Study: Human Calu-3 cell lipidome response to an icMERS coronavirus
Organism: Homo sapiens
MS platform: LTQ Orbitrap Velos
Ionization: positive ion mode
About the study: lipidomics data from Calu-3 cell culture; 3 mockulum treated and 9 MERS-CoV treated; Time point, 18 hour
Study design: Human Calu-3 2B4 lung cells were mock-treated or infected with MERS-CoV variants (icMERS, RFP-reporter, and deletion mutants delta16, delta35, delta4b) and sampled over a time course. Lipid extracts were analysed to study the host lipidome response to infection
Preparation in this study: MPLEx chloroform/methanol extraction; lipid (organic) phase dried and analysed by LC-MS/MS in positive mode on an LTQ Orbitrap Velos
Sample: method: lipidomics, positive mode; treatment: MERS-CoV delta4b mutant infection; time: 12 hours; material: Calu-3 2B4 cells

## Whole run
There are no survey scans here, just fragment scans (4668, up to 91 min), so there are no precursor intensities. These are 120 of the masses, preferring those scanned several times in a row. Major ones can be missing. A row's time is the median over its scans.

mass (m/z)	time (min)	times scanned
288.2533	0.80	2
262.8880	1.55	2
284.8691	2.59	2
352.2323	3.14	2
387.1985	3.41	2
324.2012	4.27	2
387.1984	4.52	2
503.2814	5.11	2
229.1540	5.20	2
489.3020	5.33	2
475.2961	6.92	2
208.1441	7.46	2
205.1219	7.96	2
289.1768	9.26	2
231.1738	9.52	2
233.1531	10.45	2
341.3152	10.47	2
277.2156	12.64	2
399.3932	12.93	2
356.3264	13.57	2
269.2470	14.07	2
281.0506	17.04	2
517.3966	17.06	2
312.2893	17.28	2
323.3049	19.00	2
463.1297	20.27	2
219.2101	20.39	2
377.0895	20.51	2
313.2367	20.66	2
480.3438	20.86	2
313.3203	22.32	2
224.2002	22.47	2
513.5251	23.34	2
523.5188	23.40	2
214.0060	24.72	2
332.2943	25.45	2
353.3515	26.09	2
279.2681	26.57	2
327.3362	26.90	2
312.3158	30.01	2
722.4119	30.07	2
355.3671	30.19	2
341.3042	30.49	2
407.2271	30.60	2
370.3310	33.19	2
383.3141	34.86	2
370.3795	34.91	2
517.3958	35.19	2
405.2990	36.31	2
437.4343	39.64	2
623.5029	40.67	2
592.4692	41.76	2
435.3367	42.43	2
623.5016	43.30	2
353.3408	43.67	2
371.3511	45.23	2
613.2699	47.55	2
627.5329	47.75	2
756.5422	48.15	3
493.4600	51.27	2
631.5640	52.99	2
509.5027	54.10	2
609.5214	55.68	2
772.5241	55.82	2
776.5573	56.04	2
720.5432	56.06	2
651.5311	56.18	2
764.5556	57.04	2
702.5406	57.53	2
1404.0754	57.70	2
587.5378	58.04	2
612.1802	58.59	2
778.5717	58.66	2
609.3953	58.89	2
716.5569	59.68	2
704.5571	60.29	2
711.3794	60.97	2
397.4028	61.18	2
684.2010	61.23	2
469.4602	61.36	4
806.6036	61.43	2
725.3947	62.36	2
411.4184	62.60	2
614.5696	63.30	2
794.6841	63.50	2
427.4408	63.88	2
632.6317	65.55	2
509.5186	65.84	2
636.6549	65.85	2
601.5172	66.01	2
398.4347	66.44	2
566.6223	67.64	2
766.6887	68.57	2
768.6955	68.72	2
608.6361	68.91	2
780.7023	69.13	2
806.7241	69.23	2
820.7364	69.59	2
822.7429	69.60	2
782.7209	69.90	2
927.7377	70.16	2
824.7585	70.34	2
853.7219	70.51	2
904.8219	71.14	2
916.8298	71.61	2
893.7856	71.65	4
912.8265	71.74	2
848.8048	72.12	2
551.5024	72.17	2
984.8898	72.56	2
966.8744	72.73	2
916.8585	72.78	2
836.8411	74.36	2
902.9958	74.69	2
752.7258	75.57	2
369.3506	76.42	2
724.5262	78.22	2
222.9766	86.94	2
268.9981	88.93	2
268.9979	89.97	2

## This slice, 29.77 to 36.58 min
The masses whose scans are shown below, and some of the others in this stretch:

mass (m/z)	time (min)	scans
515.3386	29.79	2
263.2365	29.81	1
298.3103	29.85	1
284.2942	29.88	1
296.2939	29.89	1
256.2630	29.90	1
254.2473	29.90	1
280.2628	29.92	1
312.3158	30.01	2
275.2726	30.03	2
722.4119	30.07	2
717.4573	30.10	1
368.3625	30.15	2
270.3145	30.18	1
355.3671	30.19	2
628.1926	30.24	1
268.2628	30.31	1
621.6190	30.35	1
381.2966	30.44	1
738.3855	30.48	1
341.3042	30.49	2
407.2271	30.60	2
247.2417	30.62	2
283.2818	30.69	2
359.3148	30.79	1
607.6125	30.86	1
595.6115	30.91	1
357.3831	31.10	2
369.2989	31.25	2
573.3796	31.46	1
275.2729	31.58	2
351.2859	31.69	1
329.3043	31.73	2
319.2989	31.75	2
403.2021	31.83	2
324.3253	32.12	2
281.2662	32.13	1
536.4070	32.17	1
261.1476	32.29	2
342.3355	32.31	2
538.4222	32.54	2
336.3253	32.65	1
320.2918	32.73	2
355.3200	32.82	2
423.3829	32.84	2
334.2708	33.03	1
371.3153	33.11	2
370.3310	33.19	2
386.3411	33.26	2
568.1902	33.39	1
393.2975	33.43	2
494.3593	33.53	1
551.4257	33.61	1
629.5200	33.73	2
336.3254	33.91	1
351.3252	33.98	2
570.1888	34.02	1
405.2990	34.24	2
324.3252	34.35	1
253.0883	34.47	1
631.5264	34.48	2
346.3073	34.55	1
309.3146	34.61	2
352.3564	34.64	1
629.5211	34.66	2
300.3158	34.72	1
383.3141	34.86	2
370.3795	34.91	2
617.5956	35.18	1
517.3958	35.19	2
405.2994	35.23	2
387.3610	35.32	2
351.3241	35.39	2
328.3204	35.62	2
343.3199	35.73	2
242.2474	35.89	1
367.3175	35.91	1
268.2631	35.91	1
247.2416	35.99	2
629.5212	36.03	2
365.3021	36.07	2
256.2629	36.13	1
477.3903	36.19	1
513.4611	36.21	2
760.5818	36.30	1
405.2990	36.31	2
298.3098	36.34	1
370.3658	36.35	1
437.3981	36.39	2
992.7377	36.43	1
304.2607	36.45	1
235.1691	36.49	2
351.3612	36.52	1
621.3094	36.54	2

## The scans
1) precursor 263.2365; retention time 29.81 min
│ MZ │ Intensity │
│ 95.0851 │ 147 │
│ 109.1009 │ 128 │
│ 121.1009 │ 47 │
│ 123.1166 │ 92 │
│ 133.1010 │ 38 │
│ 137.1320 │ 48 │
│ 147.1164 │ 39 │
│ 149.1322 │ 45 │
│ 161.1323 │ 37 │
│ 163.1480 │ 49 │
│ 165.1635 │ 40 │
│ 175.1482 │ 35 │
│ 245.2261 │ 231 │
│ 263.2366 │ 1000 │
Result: Ion formula C18H31O+; adduct and structure open. Likely class: Fatty Acyls.
Annotated peaks:
95.0851 = C7H11+
109.1009 = C8H13+
121.1009 = C9H13+
123.1166 = C9H15+
133.1010 = C10H13+
137.1320 = C10H17+
147.1164 = C11H15+
149.1322 = C11H17+
161.1323 = C12H17+
163.1480 = C12H19+
165.1635 = C12H21+
175.1482 = C13H19+
245.2261 = C18H29+
263.2366 = C18H31O+ precursor

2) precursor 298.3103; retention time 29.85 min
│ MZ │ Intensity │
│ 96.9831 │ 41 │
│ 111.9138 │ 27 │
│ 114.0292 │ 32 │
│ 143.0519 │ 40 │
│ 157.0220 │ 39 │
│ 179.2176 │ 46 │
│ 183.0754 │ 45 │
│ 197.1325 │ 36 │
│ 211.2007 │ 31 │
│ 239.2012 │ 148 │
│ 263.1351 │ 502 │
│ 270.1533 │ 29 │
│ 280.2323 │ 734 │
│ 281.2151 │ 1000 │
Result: Tentative composition C19H40NO+. Some main peaks are unassigned, so the spectrum may be mixed.

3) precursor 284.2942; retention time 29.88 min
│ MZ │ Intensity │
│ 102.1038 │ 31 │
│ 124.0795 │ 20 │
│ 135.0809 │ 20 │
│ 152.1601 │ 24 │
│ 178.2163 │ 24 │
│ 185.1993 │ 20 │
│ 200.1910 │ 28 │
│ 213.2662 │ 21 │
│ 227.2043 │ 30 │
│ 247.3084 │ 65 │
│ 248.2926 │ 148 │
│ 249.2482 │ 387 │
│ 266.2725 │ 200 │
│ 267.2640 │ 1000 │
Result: Tentative composition C18H38NO+.

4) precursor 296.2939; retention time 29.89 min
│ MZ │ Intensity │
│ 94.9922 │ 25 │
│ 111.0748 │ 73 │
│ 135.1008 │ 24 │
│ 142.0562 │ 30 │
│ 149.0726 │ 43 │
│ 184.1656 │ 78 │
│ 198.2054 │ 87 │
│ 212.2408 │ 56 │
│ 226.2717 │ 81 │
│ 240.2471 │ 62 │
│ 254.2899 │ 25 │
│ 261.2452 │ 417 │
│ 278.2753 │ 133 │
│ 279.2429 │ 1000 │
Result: Ion formula C19H38NO+; adduct and structure open. A better scan would help confirm this. Some main peaks are unassigned, so the spectrum may be mixed.

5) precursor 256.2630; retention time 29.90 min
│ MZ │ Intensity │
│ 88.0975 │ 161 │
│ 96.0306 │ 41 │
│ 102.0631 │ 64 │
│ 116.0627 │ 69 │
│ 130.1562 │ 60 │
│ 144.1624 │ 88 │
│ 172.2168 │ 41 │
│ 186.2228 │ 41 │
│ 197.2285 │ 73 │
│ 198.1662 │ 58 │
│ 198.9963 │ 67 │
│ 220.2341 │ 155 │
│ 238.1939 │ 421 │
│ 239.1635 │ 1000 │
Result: Tentative composition C16H34NO+. A better scan would help confirm this. Some main peaks are unassigned, so the spectrum may be mixed.

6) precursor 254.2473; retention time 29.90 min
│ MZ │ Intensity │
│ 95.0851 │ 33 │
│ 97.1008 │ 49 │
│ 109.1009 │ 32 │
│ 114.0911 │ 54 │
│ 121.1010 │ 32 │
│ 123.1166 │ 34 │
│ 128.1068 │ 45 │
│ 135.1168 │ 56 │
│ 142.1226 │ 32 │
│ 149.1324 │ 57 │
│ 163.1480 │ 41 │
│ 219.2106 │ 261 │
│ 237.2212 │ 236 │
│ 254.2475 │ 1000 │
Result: Ion C16H32NO+, likely [M+H]+ of C16H31NO; structure open. Likely class: Fatty Acyls.
Annotated peaks:
95.0851 = C7H11+
97.1008 = C7H13+
109.1009 = C8H13+
114.0911 = C6H12NO+
121.1010 = C9H13+
123.1166 = C9H15+
128.1068 = C7H14NO+
135.1168 = C10H15+
142.1226 = C8H16NO+
219.2106 = C16H27+
237.2212 = C16H29O+
254.2475 = C16H32NO+ precursor

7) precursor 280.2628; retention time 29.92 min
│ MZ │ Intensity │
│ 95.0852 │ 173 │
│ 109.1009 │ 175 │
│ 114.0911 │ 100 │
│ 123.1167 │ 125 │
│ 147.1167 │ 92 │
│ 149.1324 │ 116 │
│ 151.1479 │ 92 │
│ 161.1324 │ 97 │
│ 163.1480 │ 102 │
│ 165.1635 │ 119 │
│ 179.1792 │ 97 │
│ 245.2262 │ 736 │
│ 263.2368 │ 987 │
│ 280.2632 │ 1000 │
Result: Tentatively the lipid FA 18:2 amide (C18H33NO, [M+H]+).
Annotated peaks:
95.0852 = C7H11+
109.1009 = C8H13+
114.0911 = C6H12NO+
123.1167 = C9H15+
147.1167 = C11H15+
149.1324 = C11H17+
151.1479 = C11H19+
163.1480 = C12H19+
165.1635 = C12H21+
179.1792 = C13H23+
245.2262 = C18H29+
263.2368 = C18H31O+
280.2632 = C18H34NO+ precursor

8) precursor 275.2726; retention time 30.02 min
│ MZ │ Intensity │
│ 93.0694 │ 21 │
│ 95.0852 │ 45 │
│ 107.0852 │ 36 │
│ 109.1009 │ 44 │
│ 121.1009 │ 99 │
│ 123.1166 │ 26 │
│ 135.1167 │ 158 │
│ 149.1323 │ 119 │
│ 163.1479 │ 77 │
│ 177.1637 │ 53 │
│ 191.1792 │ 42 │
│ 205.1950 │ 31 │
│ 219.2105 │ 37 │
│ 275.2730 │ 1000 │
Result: Ion formula C20H35+; adduct and structure open. Likely class: Unsaturated hydrocarbons.
Annotated peaks:
93.0694 = C7H9+
95.0852 = C7H11+
107.0852 = C8H11+
109.1009 = C8H13+
121.1009 = C9H13+
123.1166 = C9H15+
135.1167 = C10H15+
149.1323 = C11H17+
163.1479 = C12H19+
177.1637 = C13H21+
191.1792 = C14H23+
205.1950 = C15H25+
219.2105 = C16H27+
275.2730 = C20H35+ precursor

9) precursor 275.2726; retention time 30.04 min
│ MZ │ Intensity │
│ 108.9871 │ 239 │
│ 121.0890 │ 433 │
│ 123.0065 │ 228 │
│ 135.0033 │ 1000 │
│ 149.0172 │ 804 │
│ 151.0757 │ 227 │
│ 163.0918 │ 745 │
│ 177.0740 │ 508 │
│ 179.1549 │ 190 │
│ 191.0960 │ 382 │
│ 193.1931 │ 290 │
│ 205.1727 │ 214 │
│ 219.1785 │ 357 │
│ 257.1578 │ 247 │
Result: Ion formula C20H35+; adduct and structure open. A better scan would help confirm this. Some main peaks are unassigned, so the spectrum may be mixed.

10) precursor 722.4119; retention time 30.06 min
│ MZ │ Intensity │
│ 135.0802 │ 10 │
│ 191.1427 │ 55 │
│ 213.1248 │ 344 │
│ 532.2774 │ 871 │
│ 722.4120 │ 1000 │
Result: Tentatively Antioxidant TH-1790, Cc1cc(C(C)(C)C)c(O)c(C)c1Cn1c(=O)n(Cc2c(C)cc(C(C)(C)C)c(O)c2C)c(=O)n(Cc2c(C)cc(C(C)(C)C)c(O)c2C)c1=O (C42H57N3O6, [M+Na]+). Likely class: Benzene and substituted derivatives.
Annotated peaks:
191.1427 = C13H19O+
213.1248 = C13H18NaO+
532.2774 = C29H39N3NaO5+
722.4120 = C42H57N3NaO6+ precursor
Chance of each structure for C42H57N3O6 [M+Na]+:
0.57 Antioxidant TH-1790, Cc1cc(C(C)(C)C)c(O)c(C)c1Cn1c(=O)n(Cc2c(C)cc(C(C)(C)C)c(O)c2C)c(=O)n(Cc2c(C)cc(C(C)(C)C)c(O)c2C)c1=O
0.04 CCc1cc(Cn2c(=O)n(Cc3cc(CC)c(O)c(C(C)(C)C)c3)c(=O)n(Cc3cc(CC)c(O)c(C(C)(C)C)c3)c2=O)cc(C(C)(C)C)c1O
0.04 CC(C)c1cc(Cn2c(=O)n(Cc3cc(C(C)C)c(O)c(C(C)C)c3)c(=O)n(Cc3cc(C(C)C)c(O)c(C(C)C)c3)c2=O)cc(C(C)C)c1O
0.35 other

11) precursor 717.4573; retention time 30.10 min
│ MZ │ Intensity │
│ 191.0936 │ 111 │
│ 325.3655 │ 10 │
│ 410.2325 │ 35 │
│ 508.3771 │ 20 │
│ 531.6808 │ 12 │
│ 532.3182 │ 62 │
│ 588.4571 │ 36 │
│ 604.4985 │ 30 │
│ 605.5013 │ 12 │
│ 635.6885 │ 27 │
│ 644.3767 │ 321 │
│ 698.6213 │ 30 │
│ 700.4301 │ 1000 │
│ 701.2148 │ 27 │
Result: Appears at about the same time as scan 10, and together they fit one molecule, C42H57N3O6, as [M+Na]+ there and [M+NH4]+ here. Likely Antioxidant TH-1790, Cc1cc(C(C)(C)C)c(O)c(C)c1Cn1c(=O)n(Cc2c(C)cc(C(C)(C)C)c(O)c2C)c(=O)n(Cc2c(C)cc(C(C)(C)C)c(O)c2C)c1=O (C42H57N3O6, [M+NH4]+). A better scan would help confirm this.
Annotated peaks:
191.0936 = C11H13NO2+•
700.4301 = C42H58N3O6+
Chance of each structure for C42H57N3O6 [M+NH4]+:
0.76 Antioxidant TH-1790, Cc1cc(C(C)(C)C)c(O)c(C)c1Cn1c(=O)n(Cc2c(C)cc(C(C)(C)C)c(O)c2C)c(=O)n(Cc2c(C)cc(C(C)(C)C)c(O)c2C)c1=O
0.24 other

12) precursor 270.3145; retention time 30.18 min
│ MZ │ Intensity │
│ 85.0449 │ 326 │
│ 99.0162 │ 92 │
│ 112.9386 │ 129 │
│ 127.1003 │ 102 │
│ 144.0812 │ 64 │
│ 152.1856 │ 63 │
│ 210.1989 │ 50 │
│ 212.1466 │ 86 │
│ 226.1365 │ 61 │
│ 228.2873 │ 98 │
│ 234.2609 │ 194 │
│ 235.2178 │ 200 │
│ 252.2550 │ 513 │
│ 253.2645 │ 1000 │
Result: Tentative composition C18H40N+. Some main peaks are unassigned, so the spectrum may be mixed.

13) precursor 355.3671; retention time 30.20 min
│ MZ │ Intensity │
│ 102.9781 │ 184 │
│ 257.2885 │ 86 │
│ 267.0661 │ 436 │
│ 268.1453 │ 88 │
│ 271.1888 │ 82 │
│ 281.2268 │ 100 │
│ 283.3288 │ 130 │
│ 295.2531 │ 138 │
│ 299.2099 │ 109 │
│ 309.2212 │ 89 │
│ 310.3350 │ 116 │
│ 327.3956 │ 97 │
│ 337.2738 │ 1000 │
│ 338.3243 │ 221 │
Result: Likely siloxane background ion. A better scan would help confirm this.

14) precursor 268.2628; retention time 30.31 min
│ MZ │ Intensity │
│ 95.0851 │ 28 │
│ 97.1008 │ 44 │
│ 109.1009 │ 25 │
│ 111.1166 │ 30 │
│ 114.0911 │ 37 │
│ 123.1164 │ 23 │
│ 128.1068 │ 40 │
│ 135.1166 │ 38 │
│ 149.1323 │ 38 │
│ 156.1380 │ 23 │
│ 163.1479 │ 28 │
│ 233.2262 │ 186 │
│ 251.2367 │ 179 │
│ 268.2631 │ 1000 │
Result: Ion formula C17H34NO+; adduct and structure open.
Annotated peaks:
95.0851 = C7H11+
97.1008 = C7H13+
109.1009 = C8H13+
111.1166 = C8H15+
114.0911 = C6H12NO+
123.1164 = C9H15+
128.1068 = C7H14NO+
135.1166 = C10H15+
156.1380 = C9H18NO+
233.2262 = C17H29+
251.2367 = C17H31O+
268.2631 = C17H34NO+ precursor

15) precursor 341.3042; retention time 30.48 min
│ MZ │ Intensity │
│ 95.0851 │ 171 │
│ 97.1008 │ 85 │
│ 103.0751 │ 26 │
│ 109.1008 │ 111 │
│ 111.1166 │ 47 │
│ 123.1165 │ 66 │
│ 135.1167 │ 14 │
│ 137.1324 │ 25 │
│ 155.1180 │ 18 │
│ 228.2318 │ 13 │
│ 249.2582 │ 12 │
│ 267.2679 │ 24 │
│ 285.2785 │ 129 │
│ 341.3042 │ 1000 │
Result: Ion formula C21H41O3+; adduct and structure open. Likely class: Glycerolipids.
Annotated peaks:
95.0851 = C7H11+
97.1008 = C7H13+
103.0751 = C5H11O2+
109.1008 = C8H13+
111.1166 = C8H15+
123.1165 = C9H15+
135.1167 = C10H15+
137.1324 = C10H17+
249.2582 = C18H33+
267.2679 = C18H35O+
285.2785 = C18H37O2+
341.3042 = C21H41O3+ precursor

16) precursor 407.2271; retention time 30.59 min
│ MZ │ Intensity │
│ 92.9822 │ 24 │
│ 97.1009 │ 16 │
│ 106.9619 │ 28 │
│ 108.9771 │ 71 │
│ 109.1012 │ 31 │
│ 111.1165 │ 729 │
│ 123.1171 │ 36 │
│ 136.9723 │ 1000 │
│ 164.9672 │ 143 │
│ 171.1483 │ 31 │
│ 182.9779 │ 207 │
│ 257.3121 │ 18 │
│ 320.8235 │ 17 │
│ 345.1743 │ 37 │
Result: Ion C20H39O4S2+, likely [M+H]+ of C20H38O4S2; structure open.
Annotated peaks:
108.9771 = C2H5OS2+
111.1165 = C8H15+
136.9723 = C3H5O2S2+
164.9672 = C4H5O3S2+
182.9779 = C4H7O4S2+
Chance of each structure for C20H38O4S2 [M+H]+:
0.26 CCCCC(CC)COC(=O)CSSCC(=O)OCC(CC)CCCC
0.12 CC(C)CCCCCOC(=O)CSSCC(=O)OCCCCCC(C)C
0.06 octyl 2-[(2-octoxy-2-oxoethyl)disulfanyl]acetate, CCCCCCCCOC(=O)CSSCC(=O)OCCCCCCCC
0.56 other

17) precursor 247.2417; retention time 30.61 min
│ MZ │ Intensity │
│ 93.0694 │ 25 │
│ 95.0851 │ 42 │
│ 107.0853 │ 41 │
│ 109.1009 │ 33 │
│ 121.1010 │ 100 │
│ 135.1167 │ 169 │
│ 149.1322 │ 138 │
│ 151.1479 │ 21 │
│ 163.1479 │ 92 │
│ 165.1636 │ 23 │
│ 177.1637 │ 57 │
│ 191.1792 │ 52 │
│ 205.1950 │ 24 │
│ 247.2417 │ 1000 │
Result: Ion formula C18H31+; adduct and structure open.
Annotated peaks:
93.0694 = C7H9+
95.0851 = C7H11+
107.0853 = C8H11+
109.1009 = C8H13+
121.1010 = C9H13+
135.1167 = C10H15+
149.1322 = C11H17+
151.1479 = C11H19+
163.1479 = C12H19+
165.1636 = C12H21+
177.1637 = C13H21+
191.1792 = C14H23+
205.1950 = C15H25+
247.2417 = C18H31+ precursor

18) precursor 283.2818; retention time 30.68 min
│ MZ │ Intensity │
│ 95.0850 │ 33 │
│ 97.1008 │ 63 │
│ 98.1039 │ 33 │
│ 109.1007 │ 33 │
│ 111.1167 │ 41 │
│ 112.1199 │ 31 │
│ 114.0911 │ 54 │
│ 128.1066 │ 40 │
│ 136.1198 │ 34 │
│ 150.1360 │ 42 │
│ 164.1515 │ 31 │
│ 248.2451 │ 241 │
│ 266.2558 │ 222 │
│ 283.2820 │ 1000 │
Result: Ion formula C18H36NO+; adduct and structure open. What was isolated is the M+1 isotope of that ion.

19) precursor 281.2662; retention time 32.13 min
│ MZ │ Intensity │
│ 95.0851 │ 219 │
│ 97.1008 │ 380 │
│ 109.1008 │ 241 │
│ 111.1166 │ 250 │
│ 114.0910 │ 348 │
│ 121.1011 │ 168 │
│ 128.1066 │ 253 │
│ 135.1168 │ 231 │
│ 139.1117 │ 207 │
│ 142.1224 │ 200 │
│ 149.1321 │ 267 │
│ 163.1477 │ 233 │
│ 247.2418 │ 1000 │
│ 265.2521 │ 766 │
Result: Tentative composition C18H34NO+. What was isolated is the M+1 isotope of that ion.

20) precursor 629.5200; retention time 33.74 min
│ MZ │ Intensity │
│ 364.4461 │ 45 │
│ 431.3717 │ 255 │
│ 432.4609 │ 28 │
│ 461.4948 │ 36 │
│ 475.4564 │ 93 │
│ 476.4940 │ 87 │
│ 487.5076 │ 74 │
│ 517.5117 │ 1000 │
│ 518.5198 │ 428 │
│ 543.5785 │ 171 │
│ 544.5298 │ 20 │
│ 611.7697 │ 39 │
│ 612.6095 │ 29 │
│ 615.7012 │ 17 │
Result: Likely inorganic or metal-containing ion.

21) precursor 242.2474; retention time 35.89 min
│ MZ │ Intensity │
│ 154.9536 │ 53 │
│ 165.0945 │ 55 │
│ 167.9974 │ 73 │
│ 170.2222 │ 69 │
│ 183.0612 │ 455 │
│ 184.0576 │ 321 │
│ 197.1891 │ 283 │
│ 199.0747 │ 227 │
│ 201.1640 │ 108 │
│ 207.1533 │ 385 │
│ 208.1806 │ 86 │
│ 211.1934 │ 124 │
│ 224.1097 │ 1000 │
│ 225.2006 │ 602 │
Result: Tentative composition C15H32NO+. A better scan would help confirm this. Some main peaks are unassigned, so the spectrum may be mixed.

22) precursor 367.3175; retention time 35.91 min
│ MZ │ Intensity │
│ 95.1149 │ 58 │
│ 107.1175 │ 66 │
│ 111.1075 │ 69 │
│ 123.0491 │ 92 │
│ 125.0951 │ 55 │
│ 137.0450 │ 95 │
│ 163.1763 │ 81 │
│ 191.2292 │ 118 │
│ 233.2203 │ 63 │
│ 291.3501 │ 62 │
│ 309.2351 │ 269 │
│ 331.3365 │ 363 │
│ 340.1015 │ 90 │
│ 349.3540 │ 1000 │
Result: Tentative composition C21H44NaO3+. This ion alone may not settle the call. Some main peaks are unassigned, so the spectrum may be mixed.

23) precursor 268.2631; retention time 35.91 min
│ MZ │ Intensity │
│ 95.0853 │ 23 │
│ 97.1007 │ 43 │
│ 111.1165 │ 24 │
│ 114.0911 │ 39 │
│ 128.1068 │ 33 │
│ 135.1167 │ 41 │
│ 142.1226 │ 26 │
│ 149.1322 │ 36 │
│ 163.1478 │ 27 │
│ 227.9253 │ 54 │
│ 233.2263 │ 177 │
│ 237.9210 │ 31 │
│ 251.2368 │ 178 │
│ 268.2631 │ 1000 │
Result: Tentatively the lipid FA 17:1 amide (C17H33NO, [M+H]+).
Annotated peaks:
95.0853 = C7H11+
97.1007 = C7H13+
111.1165 = C8H15+
114.0911 = C6H12NO+
128.1068 = C7H14NO+
135.1167 = C10H15+
142.1226 = C8H16NO+
233.2263 = C17H29+
251.2368 = C17H31O+
268.2631 = C17H34NO+ precursor

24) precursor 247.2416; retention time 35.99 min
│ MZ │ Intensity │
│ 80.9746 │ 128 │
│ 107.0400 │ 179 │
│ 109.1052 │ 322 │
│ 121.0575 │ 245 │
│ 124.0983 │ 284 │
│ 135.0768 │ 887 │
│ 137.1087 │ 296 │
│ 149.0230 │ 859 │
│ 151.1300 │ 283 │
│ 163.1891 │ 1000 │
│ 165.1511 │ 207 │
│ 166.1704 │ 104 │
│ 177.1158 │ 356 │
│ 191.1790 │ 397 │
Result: Ion formula C18H31+; adduct and structure open. A better scan would help confirm this. Some main peaks are unassigned, so the spectrum may be mixed.

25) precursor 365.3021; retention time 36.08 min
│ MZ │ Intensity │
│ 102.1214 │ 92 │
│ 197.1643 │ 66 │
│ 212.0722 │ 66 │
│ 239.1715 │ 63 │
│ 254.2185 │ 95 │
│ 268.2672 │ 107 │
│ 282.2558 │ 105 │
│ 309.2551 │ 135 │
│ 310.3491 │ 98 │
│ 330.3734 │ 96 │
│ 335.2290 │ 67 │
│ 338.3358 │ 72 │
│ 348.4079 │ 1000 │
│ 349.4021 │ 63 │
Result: Tentative composition C21H42NaO3+. This ion alone may not settle the call. Some main peaks are unassigned, so the spectrum may be mixed.

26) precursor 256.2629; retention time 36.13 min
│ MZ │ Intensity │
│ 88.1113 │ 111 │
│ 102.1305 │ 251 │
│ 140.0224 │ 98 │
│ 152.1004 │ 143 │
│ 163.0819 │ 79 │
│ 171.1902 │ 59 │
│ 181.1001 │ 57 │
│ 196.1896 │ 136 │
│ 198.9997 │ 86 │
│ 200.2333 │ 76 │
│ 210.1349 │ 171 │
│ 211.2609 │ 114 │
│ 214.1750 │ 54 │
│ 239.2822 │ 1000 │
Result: Tentative composition C16H34NO+. Some main peaks are unassigned, so the spectrum may be mixed.

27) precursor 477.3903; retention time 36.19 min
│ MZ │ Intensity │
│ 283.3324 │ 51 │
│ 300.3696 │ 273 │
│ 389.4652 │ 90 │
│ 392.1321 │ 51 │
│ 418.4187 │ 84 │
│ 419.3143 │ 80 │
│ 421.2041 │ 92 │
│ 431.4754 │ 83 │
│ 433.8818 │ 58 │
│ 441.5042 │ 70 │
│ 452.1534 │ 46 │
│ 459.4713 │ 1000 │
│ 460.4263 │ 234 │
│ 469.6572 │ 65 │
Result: Tentative composition C28H54NaO4+. This ion alone may not settle the call.

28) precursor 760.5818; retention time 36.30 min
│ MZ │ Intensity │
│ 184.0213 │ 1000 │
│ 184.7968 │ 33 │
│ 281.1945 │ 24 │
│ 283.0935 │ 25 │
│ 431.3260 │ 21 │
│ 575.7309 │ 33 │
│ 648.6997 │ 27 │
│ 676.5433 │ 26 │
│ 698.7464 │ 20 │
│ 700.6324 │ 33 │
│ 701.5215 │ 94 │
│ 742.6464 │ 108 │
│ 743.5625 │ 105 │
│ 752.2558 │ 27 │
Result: Tentative composition C42H83NO8P+.

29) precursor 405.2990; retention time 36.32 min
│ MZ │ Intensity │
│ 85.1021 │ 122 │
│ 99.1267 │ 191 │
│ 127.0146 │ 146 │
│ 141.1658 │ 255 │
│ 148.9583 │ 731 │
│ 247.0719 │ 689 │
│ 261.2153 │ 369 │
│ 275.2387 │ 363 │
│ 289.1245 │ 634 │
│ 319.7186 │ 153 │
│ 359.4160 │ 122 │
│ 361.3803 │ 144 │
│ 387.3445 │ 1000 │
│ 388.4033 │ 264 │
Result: Tentative composition C25H41O4+. A better scan would help confirm this. Some main peaks are unassigned, so the spectrum may be mixed.

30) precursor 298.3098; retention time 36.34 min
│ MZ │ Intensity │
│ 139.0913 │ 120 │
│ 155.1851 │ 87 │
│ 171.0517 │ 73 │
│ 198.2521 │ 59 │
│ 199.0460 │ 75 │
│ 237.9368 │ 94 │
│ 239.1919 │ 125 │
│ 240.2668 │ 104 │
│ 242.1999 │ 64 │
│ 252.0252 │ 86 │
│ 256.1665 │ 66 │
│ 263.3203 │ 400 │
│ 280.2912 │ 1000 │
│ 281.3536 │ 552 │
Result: Tentative composition C19H40NO+. Some main peaks are unassigned, so the spectrum may be mixed.

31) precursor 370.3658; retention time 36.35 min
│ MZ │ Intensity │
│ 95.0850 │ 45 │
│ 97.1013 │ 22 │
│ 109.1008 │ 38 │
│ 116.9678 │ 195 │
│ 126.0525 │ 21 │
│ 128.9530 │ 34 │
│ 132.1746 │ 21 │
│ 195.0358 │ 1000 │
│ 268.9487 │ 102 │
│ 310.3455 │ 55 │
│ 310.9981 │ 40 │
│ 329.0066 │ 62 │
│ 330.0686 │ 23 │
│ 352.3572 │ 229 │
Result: Tentative composition C23H48NO2+. A better scan would help confirm this. Some main peaks are unassigned, so the spectrum may be mixed.

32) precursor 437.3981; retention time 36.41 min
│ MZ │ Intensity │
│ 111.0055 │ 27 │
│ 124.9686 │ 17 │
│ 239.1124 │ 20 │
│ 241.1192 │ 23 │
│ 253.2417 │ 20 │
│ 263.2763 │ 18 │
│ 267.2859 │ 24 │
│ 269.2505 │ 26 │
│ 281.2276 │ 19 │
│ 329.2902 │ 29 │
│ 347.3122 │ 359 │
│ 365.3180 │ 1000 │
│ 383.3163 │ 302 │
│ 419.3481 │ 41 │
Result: Tentative composition C28H53O3+. A better scan would help confirm this. Some main peaks are unassigned, so the spectrum may be mixed.

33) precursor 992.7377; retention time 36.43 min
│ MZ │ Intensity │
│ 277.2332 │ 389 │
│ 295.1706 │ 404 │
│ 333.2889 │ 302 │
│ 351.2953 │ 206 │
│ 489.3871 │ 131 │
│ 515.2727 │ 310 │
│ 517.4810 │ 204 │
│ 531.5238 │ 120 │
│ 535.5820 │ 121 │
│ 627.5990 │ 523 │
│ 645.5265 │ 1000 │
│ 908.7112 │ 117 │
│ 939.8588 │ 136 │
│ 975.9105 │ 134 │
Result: Tentative composition C57H102NO12+. A better scan would help confirm this.

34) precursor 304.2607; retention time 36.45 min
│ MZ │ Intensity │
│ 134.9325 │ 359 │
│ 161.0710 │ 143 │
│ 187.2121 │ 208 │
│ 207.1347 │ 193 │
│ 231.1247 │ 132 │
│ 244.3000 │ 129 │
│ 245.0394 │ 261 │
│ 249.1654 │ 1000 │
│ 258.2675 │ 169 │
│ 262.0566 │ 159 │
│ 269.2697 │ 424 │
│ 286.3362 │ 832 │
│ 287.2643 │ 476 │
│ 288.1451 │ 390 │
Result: Tentative composition C18H35NNaO+. This ion alone may not settle the call. Some main peaks are unassigned, so the spectrum may be mixed.

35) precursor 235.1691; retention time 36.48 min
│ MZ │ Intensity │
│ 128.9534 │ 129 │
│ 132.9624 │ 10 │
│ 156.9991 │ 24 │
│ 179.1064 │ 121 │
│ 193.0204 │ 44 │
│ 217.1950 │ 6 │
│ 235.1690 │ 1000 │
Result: Tentative composition C15H23O2+.

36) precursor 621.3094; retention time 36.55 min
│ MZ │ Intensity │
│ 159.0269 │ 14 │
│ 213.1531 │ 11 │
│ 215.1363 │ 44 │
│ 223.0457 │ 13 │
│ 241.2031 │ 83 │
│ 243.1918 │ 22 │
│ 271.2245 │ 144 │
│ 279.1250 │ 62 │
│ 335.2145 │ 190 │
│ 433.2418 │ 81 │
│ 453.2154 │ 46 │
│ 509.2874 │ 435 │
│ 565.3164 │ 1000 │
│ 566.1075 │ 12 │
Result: Ion formula C33H51O7P2+; adduct and structure open. A better scan would help confirm this.

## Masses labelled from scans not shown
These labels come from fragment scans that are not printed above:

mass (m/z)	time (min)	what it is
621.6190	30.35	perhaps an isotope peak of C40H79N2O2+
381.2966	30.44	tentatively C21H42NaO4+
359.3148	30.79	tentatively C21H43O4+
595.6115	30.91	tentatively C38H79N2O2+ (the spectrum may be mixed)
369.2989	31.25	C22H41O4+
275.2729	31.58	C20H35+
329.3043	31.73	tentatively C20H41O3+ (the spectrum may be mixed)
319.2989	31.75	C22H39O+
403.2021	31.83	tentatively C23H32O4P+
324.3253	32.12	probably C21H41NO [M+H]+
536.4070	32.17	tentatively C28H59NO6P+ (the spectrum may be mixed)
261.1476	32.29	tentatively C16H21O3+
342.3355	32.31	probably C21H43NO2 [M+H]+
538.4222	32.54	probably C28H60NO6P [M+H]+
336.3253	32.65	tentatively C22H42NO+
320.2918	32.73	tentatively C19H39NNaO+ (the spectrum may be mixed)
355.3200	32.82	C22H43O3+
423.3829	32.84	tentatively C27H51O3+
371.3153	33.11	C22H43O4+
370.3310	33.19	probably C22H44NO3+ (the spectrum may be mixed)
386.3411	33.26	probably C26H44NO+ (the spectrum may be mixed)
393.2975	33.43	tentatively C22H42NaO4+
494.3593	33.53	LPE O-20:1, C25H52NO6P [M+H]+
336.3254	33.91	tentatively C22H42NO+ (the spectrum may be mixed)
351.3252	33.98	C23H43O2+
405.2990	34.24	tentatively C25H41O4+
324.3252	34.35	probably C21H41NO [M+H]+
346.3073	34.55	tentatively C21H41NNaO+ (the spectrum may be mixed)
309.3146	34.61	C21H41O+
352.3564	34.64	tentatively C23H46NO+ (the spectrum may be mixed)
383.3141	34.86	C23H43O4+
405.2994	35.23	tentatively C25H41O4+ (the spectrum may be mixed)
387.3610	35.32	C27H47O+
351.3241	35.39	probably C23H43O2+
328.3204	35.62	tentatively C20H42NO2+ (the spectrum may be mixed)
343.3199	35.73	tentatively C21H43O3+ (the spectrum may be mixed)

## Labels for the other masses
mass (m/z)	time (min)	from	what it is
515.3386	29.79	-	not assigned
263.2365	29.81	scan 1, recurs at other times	C18H31O+ (perhaps background, or a peak's tail)
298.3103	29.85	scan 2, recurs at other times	tentatively C19H40NO+ (the spectrum may be mixed) (perhaps background, or a peak's tail)
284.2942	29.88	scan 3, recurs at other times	tentatively C18H38NO+ (perhaps background, or a peak's tail)
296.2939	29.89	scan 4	probably C19H38NO+ (the spectrum may be mixed)
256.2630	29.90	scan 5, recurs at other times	tentatively C16H34NO+ (the spectrum may be mixed) (perhaps background, or a peak's tail)
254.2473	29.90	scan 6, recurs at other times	probably C16H31NO [M+H]+ (perhaps background, or a peak's tail)
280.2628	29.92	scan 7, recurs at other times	tentatively FA 18:2 amide, C18H33NO [M+H]+ (perhaps background, or a peak's tail)
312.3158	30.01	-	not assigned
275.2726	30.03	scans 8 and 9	C20H35+
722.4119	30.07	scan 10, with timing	probably [M+Na]+ of the molecule that gives 717.4573 (likely Antioxidant TH-1790), usually a lab contaminant
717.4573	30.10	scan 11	likely Antioxidant TH-1790, C42H57N3O6 [M+NH4]+, usually a lab contaminant
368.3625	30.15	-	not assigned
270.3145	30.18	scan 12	tentatively C18H40N+ (the spectrum may be mixed)
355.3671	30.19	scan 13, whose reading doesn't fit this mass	not assigned
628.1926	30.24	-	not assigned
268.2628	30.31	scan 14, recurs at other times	C17H34NO+ (perhaps background, or a peak's tail)
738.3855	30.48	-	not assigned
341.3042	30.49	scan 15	C21H41O3+
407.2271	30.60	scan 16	probably C20H38O4S2 [M+H]+
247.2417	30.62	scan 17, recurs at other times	C18H31+ (perhaps background, or a peak's tail)
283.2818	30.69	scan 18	perhaps an isotope peak of C18H36NO+
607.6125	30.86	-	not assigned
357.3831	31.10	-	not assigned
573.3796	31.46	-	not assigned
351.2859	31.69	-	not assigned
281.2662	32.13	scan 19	perhaps an isotope peak of C18H34NO+
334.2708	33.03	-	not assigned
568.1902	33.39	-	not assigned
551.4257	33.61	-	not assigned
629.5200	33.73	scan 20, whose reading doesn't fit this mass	not assigned
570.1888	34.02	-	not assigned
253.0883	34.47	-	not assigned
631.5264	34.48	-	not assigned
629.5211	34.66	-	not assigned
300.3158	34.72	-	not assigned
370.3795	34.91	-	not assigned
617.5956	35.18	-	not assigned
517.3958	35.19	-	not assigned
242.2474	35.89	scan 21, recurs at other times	tentatively C15H32NO+ (the spectrum may be mixed) (perhaps background, or a peak's tail)
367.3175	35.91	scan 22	tentatively C21H44NaO3+ (the spectrum may be mixed)
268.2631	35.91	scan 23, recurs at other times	tentatively FA 17:1 amide, C17H33NO [M+H]+, usually a lab contaminant (perhaps background, or a peak's tail)
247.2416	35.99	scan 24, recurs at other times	probably C18H31+ (the spectrum may be mixed) (perhaps background, or a peak's tail)
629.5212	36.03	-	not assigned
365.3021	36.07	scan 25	tentatively C21H42NaO3+ (the spectrum may be mixed)
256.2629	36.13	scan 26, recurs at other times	tentatively C16H34NO+ (the spectrum may be mixed) (perhaps background, or a peak's tail)
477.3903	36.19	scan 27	tentatively C28H54NaO4+
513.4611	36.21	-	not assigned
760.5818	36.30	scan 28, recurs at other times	tentatively C42H83NO8P+ (perhaps background, or a peak's tail)
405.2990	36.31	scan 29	tentatively C25H41O4+ (the spectrum may be mixed)
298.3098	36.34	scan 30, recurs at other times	tentatively C19H40NO+ (the spectrum may be mixed) (perhaps background, or a peak's tail)
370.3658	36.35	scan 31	tentatively C23H48NO2+ (the spectrum may be mixed)
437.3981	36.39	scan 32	tentatively C28H53O3+ (the spectrum may be mixed)
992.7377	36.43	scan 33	tentatively C57H102NO12+
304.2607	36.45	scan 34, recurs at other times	tentatively C18H35NNaO+ (the spectrum may be mixed) (perhaps background, or a peak's tail)
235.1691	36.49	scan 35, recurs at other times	tentatively C15H23O2+ (perhaps background, or a peak's tail)
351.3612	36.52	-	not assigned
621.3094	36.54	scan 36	probably C33H51O7P2+

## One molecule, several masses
- At 30.10 min, 2 masses probably come from one molecule, likely Antioxidant TH-1790 (C42H57N3O6), usually a lab contaminant: 717.4573 [M+NH4]+ and 722.4119 [M+Na]+.